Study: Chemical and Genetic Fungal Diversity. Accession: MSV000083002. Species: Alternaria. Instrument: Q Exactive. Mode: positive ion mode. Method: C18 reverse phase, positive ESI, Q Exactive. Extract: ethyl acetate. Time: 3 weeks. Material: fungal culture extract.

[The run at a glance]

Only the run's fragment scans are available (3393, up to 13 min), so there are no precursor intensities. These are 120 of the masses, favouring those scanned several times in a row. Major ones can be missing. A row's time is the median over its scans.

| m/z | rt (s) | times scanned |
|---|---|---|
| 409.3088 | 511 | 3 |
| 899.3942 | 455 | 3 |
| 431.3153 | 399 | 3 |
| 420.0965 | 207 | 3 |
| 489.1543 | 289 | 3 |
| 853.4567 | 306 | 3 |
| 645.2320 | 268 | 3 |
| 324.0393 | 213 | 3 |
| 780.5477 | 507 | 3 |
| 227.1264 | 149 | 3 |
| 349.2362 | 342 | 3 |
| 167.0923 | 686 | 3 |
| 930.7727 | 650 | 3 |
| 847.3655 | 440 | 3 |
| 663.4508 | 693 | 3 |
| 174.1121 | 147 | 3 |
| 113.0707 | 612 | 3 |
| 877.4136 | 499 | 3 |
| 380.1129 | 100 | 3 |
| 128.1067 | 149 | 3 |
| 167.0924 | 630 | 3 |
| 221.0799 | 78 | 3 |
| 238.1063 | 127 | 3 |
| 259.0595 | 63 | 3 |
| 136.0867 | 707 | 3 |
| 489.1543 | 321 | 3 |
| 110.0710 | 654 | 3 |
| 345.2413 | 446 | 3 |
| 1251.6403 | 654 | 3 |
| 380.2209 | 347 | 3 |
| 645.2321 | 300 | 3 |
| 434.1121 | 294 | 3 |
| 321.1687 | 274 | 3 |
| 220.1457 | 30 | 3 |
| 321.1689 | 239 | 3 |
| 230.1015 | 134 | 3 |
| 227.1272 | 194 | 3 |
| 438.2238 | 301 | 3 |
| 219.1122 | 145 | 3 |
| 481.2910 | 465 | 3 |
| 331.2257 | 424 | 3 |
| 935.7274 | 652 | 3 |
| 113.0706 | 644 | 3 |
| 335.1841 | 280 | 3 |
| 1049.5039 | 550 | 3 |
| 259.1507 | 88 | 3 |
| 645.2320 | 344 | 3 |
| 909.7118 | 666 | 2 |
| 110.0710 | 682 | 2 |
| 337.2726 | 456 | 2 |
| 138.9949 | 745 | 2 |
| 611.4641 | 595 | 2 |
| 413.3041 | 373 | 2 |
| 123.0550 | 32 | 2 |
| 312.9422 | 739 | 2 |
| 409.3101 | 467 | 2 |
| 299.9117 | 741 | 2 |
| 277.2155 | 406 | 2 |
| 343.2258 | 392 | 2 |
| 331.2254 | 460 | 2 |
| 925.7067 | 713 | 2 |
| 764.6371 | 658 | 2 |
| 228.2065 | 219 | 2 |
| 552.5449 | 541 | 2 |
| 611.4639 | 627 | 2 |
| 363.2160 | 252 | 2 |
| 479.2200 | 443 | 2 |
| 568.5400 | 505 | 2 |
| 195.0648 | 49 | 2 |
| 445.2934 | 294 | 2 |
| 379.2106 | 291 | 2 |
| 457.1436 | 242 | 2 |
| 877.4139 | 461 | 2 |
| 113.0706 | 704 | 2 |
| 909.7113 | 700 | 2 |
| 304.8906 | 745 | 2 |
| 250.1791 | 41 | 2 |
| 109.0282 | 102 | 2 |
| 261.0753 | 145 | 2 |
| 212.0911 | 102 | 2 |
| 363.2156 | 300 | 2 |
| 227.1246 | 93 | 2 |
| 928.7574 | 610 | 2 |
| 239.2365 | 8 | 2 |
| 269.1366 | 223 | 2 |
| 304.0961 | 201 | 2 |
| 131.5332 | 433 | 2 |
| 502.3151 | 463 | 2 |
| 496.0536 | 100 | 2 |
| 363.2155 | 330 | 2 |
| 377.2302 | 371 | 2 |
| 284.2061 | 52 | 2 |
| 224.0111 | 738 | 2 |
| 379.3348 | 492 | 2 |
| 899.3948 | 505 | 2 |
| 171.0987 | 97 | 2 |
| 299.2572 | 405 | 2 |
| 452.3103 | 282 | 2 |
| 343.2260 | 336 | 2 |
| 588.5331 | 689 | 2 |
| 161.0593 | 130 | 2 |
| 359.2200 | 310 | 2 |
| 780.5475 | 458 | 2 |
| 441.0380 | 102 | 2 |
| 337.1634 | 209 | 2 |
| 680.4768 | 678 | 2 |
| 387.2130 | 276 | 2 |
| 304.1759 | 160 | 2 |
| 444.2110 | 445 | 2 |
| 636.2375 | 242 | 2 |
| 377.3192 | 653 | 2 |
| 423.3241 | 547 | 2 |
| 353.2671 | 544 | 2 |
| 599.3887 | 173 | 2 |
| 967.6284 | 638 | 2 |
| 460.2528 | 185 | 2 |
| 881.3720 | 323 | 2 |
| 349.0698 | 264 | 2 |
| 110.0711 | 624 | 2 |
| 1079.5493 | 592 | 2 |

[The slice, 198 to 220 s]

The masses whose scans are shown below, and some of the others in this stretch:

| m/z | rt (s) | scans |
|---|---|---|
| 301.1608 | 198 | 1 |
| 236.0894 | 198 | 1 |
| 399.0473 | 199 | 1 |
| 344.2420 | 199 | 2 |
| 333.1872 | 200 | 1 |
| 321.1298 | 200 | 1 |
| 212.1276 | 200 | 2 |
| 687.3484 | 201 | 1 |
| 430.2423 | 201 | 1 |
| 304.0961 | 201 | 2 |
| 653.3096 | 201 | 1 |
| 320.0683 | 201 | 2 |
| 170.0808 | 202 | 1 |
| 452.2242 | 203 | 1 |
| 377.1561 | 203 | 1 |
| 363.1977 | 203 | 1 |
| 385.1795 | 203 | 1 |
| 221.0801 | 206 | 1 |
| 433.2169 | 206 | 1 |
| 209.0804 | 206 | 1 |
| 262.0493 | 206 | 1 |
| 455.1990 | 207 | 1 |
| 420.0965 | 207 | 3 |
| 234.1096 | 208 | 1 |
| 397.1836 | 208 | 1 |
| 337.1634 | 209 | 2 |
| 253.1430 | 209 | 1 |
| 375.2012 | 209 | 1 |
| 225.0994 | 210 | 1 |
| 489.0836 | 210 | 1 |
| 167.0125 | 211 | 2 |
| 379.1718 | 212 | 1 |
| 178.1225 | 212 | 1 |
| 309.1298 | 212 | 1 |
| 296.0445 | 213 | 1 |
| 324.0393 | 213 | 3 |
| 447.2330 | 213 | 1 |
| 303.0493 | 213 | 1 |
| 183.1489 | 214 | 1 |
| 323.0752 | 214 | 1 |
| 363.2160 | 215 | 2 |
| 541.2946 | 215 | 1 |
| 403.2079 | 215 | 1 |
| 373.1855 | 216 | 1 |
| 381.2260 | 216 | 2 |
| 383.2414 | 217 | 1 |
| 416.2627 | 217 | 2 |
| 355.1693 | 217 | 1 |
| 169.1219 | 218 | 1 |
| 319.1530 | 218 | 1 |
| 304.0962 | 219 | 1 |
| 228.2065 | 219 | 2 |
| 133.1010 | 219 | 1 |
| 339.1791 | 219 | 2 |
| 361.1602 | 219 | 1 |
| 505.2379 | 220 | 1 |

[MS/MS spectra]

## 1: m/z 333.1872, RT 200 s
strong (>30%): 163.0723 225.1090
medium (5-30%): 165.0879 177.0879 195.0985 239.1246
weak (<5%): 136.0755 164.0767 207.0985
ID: C12H25N6O5+; most likely C12H24N6O5 as [M+H]+. No structure assigned.
Structure candidates for C12H24N6O5 [M+H]+, most likely first:
- 47% COCN(COC)c1nc(NCO)nc(N(COC)COC)n1
- 30% COCNc1nc(N(CO)COC)nc(N(COC)COC)n1
- 23% none of these
Peaks:
- 163.0723 = C6H7N6+
- 165.0879 = C6H9N6+
- 177.0879 = C7H9N6+
- 239.1246 = C9H15N6O2+

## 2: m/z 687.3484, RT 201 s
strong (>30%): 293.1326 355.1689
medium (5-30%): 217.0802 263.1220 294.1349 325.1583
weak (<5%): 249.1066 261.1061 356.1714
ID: Appears at about the same time as scan 1, and together they fit one molecule, C12H24N6O5, as [M+H]+ there and [2M+Na]+ here. The ion is then C24H48N12NaO10+.
Peaks:
- 217.0802 = C7H10N6NaO+
- 263.1220 = C9H16N6NaO2+
- 355.1689 = C12H24N6NaO5+

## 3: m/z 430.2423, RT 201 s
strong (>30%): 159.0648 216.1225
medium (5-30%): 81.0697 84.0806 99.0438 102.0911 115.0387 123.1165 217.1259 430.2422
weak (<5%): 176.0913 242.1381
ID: The ion is C21H36NO8+. Class: Carboxylic acids and derivatives.
Peaks:
- 81.0697 = C6H9+
- 84.0806 = C5H10N+
- 99.0438 = C5H7O2+
- 102.0911 = C5H12NO+
- 115.0387 = C5H7O3+
- 123.1165 = C9H15+
- 159.0648 = C7H11O4+
- 176.0913 = C7H14NO4+
- 216.1225 = C10H18NO4+
- 242.1381 = C12H20NO4+
- 430.2422 = C21H36NO8+ precursor

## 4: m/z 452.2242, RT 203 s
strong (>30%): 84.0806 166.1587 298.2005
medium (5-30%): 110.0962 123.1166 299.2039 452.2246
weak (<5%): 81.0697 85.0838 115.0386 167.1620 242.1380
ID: Tentatively COC(=O)CCC(=O)OCCN1C(C)(C)CC(OC(=O)CCC(=O)OC)CC1(C)C (C21H35NO8, [M+Na]+).
Structure candidates for C21H35NO8 [M+Na]+, most likely first:
- 52% COC(=O)CCC(=O)OCCN1C(C)(C)CC(OC(=O)CCC(=O)OC)CC1(C)C
- 48% none of these
Peaks:
- 84.0806 = C5H10N+
- 110.0962 = C7H12N+
- 123.1166 = C9H15+
- 166.1587 = C11H20N+
- 298.2005 = C16H28NO4+
- 452.2246 = C21H35NNaO8+ precursor

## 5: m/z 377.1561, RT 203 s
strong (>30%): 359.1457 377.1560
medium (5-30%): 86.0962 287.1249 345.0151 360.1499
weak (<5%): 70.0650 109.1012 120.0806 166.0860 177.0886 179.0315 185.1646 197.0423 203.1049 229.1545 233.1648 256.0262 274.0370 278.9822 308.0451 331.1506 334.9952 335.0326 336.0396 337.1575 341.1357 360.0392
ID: C18H26NaO7+; most likely C18H26O7 as [M+Na]+. No structure assigned.
Peaks:
- 197.0423 = C7H10NaO5+
- 287.1249 = C15H20NaO4+ (loss of C3H6O3)
- 331.1506 = C17H24NaO5+ (loss of CH2O2)
- 359.1457 = C18H24NaO6+ (loss of H2O)
- 377.1560 = C18H26NaO7+ precursor

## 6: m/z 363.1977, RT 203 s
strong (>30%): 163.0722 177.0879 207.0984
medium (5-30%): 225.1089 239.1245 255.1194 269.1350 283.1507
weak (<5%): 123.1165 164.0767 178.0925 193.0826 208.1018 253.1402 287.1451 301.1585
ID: C13H27N6O6+; most likely C13H26N6O6 as [M+H]+. No structure assigned. Class: Organonitrogen compounds.
Structure candidates for C13H26N6O6 [M+H]+, most likely first:
- 46% COCN(CO)c1nc(N(CO)COC)nc(N(COC)COC)n1
- 23% COCN(COC)c1nc(N(CO)CO)nc(N(COC)COC)n1
- 31% none of these
Peaks:
- 163.0722 = C6H7N6+
- 177.0879 = C7H9N6+
- 269.1350 = C10H17N6O3+
- 283.1507 = C11H19N6O3+

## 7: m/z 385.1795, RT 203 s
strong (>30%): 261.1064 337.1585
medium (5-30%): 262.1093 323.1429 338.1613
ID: Elutes with scan 6, and the two masses fit one molecule, C13H26N6O6, as [M+H]+ there and [M+Na]+ here. The ion is then C13H26N6NaO6+.
Structure candidates for C13H26N6O6 [M+Na]+, most likely first:
- 32% COCN(COC)c1nc(N(CO)CO)nc(N(COC)COC)n1
- 12% COCN(CO)c1nc(N(CO)COC)nc(N(COC)COC)n1
- 56% none of these
Peaks:
- 261.1064 = C8H15N5O5+•
- 323.1429 = C11H20N6NaO4+ (loss of C2H6O2)
- 337.1585 = C12H22N6NaO4+ (loss of CH4O2)

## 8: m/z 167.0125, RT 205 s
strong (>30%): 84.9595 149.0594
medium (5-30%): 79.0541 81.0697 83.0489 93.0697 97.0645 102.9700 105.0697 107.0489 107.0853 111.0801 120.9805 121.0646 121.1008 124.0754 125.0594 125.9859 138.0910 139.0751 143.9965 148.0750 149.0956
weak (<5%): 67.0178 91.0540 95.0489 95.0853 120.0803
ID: Likely inorganic or metal-containing ion. A better scan would help confirm this.

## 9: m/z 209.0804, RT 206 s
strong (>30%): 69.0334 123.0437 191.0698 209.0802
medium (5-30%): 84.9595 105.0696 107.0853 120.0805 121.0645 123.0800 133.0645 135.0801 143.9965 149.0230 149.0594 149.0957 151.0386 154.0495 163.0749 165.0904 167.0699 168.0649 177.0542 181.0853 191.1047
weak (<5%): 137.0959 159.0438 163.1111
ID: The ion is best explained as C11H13O4+.
Peaks:
- 69.0334 = C4H5O+
- 105.0696 = C8H9+
- 107.0853 = C8H11+
- 121.0645 = C8H9O+ (loss of C3H4O3)
- 123.0437 = C7H7O2+ (loss of C4H6O2)
- 123.0800 = C8H11O+ (loss of C3H2O3)
- 133.0645 = C9H9O+ (loss of C2H4O3)
- 135.0801 = C9H11O+ (loss of C2H2O3)
- 137.0959 = C9H13O+ (loss of C2O3)
- 149.0230 = C8H5O3+ (loss of C3H8O)
- 149.0594 = C9H9O2+ (loss of C2H4O2)
- 151.0386 = C8H7O3+ (loss of C3H6O)
- 159.0438 = C10H7O2+
- 163.0749 = C10H11O2+ (loss of CH2O2)
- 165.0904 = C10H13O2+ (loss of CO2)
- 167.0699 = C9H11O3+ (loss of C2H2O)
- 177.0542 = C10H9O3+ (loss of CH4O)
- 181.0853 = C10H13O3+ (loss of CO)
- 191.0698 = C11H11O3+ (loss of H2O)
- 209.0802 = C11H13O4+ precursor

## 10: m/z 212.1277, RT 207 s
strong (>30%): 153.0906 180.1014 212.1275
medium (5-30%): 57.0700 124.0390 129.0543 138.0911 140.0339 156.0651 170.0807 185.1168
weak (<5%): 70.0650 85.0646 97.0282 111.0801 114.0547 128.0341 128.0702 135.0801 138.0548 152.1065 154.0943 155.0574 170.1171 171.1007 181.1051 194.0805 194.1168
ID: The ion is C11H18NO3+.
Peaks:
- 57.0700 = C4H9+
- 70.0650 = C4H8N+
- 85.0646 = C5H9O+
- 97.0282 = C5H5O2+
- 111.0801 = C7H11O+
- 114.0547 = C5H8NO2+ (loss of C6H10O)
- 124.0390 = C6H6NO2+ (loss of C5H12O)
- 128.0341 = C5H6NO3+ (loss of C6H12)
- 128.0702 = C6H10NO2+ (loss of C5H8O)
- 129.0543 = C6H9O3+ (loss of C5H9N)
- 135.0801 = C9H11O+ (loss of C2H7NO2)
- 138.0548 = C7H8NO2+ (loss of C4H10O)
- 138.0911 = C8H12NO+ (loss of C3H6O2)
- 140.0339 = C6H6NO3+ (loss of C5H12)
- 152.1065 = C9H14NO+ (loss of C2H4O2)
- 153.0906 = C9H13O2+ (loss of C2H5NO)
- 156.0651 = C7H10NO3+ (loss of C4H8)
- 170.0807 = C8H12NO3+ (loss of C3H6)
- 170.1171 = C9H16NO2+ (loss of C2H2O)
- 171.1007 = C9H15O3+ (loss of C2H3N)
- 180.1014 = C10H14NO2+ (loss of CH4O)
- 185.1168 = C10H17O3+ (loss of HCN)
- 194.1168 = C11H16NO2+ (loss of H2O)
- 212.1275 = C11H18NO3+ precursor

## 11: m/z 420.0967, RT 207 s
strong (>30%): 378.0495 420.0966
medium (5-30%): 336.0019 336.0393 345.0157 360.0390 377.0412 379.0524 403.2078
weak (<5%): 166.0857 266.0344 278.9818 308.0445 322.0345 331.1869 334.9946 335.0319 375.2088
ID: Likely iron adduct ion: FeC18H24N2O6+.

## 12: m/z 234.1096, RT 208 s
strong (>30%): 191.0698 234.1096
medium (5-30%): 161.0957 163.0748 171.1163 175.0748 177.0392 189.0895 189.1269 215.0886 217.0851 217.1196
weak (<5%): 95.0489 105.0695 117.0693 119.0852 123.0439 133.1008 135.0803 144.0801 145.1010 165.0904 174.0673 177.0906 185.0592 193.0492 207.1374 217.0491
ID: The ion is C11H17NNaO3+. Another ion of the same compound would help confirm this.

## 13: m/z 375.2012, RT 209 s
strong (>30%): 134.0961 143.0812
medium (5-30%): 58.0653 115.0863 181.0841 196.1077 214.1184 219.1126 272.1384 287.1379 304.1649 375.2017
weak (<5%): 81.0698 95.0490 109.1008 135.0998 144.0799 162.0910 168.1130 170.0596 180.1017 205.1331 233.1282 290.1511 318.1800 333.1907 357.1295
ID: C19H27N4O4+; most likely C19H26N4O4 as [M+H]+. No structure assigned. Class: Carboxylic acids and derivatives.
Peaks:
- 58.0653 = C3H8N+
- 115.0863 = C5H11N2O+
- 134.0961 = C9H12N+
- 143.0812 = C6H11N2O2+
- 170.0596 = C11H8NO+
- 196.1077 = C9H14N3O2+
- 214.1184 = C9H16N3O3+
- 219.1126 = C12H15N2O2+
- 272.1384 = C15H18N3O2+
- 287.1379 = C16H19N2O3+ (loss of C3H8N2O)
- 304.1649 = C16H22N3O3+ (loss of C3H5NO)
- 375.2017 = C19H27N4O4+ precursor

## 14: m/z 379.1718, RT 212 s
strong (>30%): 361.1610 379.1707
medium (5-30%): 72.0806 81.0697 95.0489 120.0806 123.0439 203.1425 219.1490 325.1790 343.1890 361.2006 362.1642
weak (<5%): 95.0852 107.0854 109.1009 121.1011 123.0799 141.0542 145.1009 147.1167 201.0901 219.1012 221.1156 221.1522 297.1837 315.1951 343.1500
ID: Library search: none. Formula: undetermined. Losses from the precursor: H2O to 361.1610. Low-mass fragments fit 147.1167 C11H15+, 145.1009 C11H13+, 141.0542 C7H9O3+, 123.0799 C8H11O+, 123.0439 C7H7O2+, 121.1011 C9H13+, 120.0806 C8H10N+, 109.1009 C8H13+, 107.0854 C8H11+, 95.0852 C7H11+, 95.0489 C6H7O+, 81.0697 C6H9+, 72.0806 C4H10N+.

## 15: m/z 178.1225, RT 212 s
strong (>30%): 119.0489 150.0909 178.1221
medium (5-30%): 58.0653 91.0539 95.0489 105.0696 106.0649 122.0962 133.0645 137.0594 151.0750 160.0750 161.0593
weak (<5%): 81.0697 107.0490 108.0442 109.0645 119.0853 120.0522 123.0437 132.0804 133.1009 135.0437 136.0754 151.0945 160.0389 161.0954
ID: The ion is C11H16NO+.
Structure candidates for C11H16NO [M]+, most likely first:
- 25% (2-formylphenyl)methyl-trimethylazanium, C[N+](C)(C)Cc1ccccc1C=O
- 4% trimethyl(phenacyl)azanium, C[N+](C)(C)CC(=O)c1ccccc1
- 3% (3-formylphenyl)methyl-trimethylazanium, C[N+](C)(C)Cc1cccc(C=O)c1
- 68% none of these
Peaks:
- 58.0653 = C3H8N+
- 81.0697 = C6H9+ (loss of C5H7NO)
- 91.0539 = C7H7+ (loss of C4H9NO)
- 95.0489 = C6H7O+ (loss of C5H9N)
- 105.0696 = C8H9+ (loss of C3H7NO)
- 106.0649 = C7H8N+ (loss of C4H8O)
- 107.0490 = C7H7O+ (loss of C4H9N)
- 108.0442 = C6H6NO+ (loss of C5H10)
- 109.0645 = C7H9O+ (loss of C4H7N)
- 119.0489 = C8H7O+ (loss of C3H9N)
- 119.0853 = C9H11+ (loss of C2H5NO)
- 122.0962 = C8H12N+ (loss of C3H4O)
- 132.0804 = C9H10N+ (loss of C2H6O)
- 133.0645 = C9H9O+ (loss of C2H7N)
- 133.1009 = C10H13+ (loss of CH3NO)
- 136.0754 = C8H10NO+ (loss of C3H6)
- 150.0909 = C9H12NO+ (loss of C2H4)
- 161.0954 = C11H13O+ (loss of NH3)
- 178.1221 = C11H16NO+ precursor

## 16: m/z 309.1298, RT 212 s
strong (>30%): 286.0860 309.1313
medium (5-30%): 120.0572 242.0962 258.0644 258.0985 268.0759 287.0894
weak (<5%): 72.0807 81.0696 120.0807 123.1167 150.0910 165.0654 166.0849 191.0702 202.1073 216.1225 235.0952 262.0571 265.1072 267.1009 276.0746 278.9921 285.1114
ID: Tentative composition C14H22NaO6+. Another ion of the same compound would help confirm this. Much of the strong signal is not assigned to this ion.

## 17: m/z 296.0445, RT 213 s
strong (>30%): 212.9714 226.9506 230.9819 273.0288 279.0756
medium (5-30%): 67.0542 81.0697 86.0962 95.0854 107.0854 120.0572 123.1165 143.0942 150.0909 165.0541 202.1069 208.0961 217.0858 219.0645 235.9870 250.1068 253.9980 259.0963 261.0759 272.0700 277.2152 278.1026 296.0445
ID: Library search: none. Formula: undetermined. Losses from the precursor: C3H6 to 253.9980. Low-mass fragments fit 95.0854 C7H11+, 86.0962 C5H12N+, 81.0697 C6H9+, 67.0542 C5H7+.

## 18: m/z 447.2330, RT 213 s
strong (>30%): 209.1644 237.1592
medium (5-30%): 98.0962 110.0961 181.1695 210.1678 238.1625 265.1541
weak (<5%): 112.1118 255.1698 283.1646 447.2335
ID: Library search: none. Tentative formulas, best first: C20H35N2O9+, score 0.23. Low-mass fragments fit 110.0961 C7H12N+, 98.0962 C6H12N+.

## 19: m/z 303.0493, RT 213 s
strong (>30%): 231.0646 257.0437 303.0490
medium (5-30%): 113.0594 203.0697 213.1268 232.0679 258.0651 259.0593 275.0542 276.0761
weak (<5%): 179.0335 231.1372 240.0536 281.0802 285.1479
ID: The ion is C15H11O7+.
Peaks:
- 203.0697 = C12H11O3+ (loss of C3O4)
- 231.0646 = C13H11O4+ (loss of C2O3)
- 257.0437 = C14H9O5+ (loss of CH2O2)
- 259.0593 = C14H11O5+ (loss of CO2)
- 275.0542 = C14H11O6+ (loss of CO)
- 303.0490 = C15H11O7+ precursor

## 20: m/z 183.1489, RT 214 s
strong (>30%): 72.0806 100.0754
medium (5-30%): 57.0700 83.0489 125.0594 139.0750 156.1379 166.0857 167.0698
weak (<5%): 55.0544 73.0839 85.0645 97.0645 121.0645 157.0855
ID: The ion is C10H19N2O+.
Peaks:
- 57.0700 = C4H9+
- 72.0806 = C4H10N+
- 83.0489 = C5H7O+
- 100.0754 = C5H10NO+ (loss of C5H9N)
- 156.1379 = C9H18NO+ (loss of HCN)

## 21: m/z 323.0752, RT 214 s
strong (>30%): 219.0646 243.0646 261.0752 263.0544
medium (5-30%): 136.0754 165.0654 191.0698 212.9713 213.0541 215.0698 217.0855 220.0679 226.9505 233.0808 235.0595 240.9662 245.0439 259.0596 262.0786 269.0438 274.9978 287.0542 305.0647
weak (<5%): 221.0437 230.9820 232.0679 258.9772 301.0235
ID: C15H15O8+; most likely C15H14O8 as [M+H]+. No structure assigned.
Structure candidates for C15H14O8 [M+H]+, most likely first:
- 32% COc1cc(O)c(C(=O)O)c(C2=CC(=O)OC2(C)CC(=O)O)c1
- 8% COc1cc(O)c2c(c1)C1(CC(=O)O)OC(=O)CC1(C)OC2=O
- 6% COc1cc(O)c2c(c1)C(=CC(=O)O)C(C)(CC(=O)O)OC2=O
- 54% none of these
Peaks:
- 191.0698 = C11H11O3+
- 213.0541 = C13H9O3+
- 215.0698 = C13H11O3+
- 217.0855 = C13H13O3+
- 219.0646 = C12H11O4+
- 233.0808 = C13H13O4+ (loss of C2H2O4)
- 235.0595 = C12H11O5+ (loss of C3H4O3)
- 243.0646 = C14H11O4+ (loss of CH4O4)
- 245.0439 = C13H9O5+ (loss of C2H6O3)
- 259.0596 = C14H11O5+ (loss of CH2O2 + H2O)
- 261.0752 = C14H13O5+ (loss of CH2O3)
- 263.0544 = C13H11O6+ (loss of C2H4O2)
- 269.0438 = C15H9O5+ (loss of 3 H2O)
- 287.0542 = C15H11O6+ (loss of 2 H2O)
- 305.0647 = C15H13O7+ (loss of H2O)

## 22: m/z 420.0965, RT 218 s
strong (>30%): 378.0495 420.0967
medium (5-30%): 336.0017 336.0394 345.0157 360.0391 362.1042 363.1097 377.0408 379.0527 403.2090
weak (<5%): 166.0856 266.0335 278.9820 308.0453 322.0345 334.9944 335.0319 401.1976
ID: Likely iron adduct ion: FeC18H24N2O6+.

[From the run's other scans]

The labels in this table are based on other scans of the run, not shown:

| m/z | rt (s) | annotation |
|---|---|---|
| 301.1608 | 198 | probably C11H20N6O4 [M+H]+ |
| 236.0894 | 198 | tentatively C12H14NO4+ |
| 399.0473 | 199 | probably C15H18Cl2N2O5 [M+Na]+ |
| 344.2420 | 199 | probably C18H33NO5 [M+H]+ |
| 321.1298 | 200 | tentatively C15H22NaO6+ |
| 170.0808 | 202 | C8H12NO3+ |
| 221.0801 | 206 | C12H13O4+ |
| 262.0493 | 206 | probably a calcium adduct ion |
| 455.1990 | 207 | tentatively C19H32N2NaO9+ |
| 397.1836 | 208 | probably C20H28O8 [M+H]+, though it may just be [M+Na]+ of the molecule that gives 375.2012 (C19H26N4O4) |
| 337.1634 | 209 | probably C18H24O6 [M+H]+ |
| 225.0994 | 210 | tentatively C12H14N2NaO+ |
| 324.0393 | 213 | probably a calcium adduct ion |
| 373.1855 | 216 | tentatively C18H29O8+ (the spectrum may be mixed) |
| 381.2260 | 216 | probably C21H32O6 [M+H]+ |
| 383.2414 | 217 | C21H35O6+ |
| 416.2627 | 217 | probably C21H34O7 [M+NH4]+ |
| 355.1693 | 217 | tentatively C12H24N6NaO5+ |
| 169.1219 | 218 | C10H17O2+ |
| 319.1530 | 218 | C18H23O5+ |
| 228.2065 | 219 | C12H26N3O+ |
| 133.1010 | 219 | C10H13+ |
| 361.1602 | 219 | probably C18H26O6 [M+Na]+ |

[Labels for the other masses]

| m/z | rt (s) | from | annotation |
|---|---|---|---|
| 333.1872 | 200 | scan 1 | probably C12H24N6O5 [M+H]+ |
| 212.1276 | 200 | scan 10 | C11H18NO3+ |
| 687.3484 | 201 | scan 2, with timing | probably [2M+Na]+ of the molecule that gives 333.1872 (C12H24N6O5) |
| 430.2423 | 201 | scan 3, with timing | probably [M+H]+ of the molecule that gives 452.2242 (C21H35NO8), usually a lab contaminant |
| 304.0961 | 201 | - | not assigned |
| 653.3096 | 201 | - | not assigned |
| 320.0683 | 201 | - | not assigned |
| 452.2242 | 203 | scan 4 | tentatively COC(=O)CCC(=O)OCCN1C(C)(C)CC(OC(=O)CCC(=O)OC)CC1(C)C, C21H35NO8 [M+Na]+, usually a lab contaminant |
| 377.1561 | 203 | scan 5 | probably C18H26O7 [M+Na]+ |
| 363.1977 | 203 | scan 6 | probably C13H26N6O6 [M+H]+ |
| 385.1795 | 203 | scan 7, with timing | probably [M+Na]+ of the molecule that gives 363.1977 (C13H26N6O6) |
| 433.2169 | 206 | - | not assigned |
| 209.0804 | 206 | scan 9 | C11H13O4+ |
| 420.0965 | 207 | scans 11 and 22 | probably an iron adduct ion |
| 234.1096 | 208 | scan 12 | probably C11H17NNaO3+ |
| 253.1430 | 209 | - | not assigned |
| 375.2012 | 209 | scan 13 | probably C19H26N4O4 [M+H]+ |
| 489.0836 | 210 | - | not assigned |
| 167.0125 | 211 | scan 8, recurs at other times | probably an inorganic or metal-containing ion (perhaps background, or a peak's tail) |
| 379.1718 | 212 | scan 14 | not assigned |
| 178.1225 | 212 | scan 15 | C11H16NO+ |
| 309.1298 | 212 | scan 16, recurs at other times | tentatively C14H22NaO6+ (the spectrum may be mixed) (perhaps background, or a peak's tail) |
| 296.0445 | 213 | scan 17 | not assigned |
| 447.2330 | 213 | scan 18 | not assigned |
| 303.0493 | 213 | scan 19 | C15H11O7+ |
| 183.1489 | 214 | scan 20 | C10H19N2O+ |
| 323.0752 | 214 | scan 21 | probably C15H14O8 [M+H]+ |
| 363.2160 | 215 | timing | probably [M+H-H2O]+ of the molecule that gives 381.2260 (C21H32O6) |
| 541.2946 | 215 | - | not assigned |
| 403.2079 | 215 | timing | probably [M+Na]+ of the molecule that gives 381.2260 (C21H32O6) |
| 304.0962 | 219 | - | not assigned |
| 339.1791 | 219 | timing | probably [M+H]+ of the molecule that gives 361.1602 (C18H26O6) |
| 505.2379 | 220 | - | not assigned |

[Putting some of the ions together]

- At 200 s, 2 masses probably come from one molecule, C12H24N6O5: 333.1872 [M+H]+ and 687.3484 [2M+Na]+.
- At 203 s, 2 masses probably come from one molecule, tentatively COC(=O)CCC(=O)OCCN1C(C)(C)CC(OC(=O)CCC(=O)OC)CC1(C)C (C21H35NO8), usually a lab contaminant: 452.2242 [M+Na]+ and 430.2423 [M+H]+.
- At 203 s, 2 masses probably come from one molecule, C13H26N6O6: 363.1977 [M+H]+ and 385.1795 [M+Na]+.
- At 216 s, 3 masses probably come from one molecule, C21H32O6: 381.2260 [M+H]+, 403.2079 [M+Na]+ and 363.2160 [M+H-H2O]+.
- At 219 s, 2 masses probably come from one molecule, C18H26O6: 361.1602 [M+Na]+ and 339.1791 [M+H]+.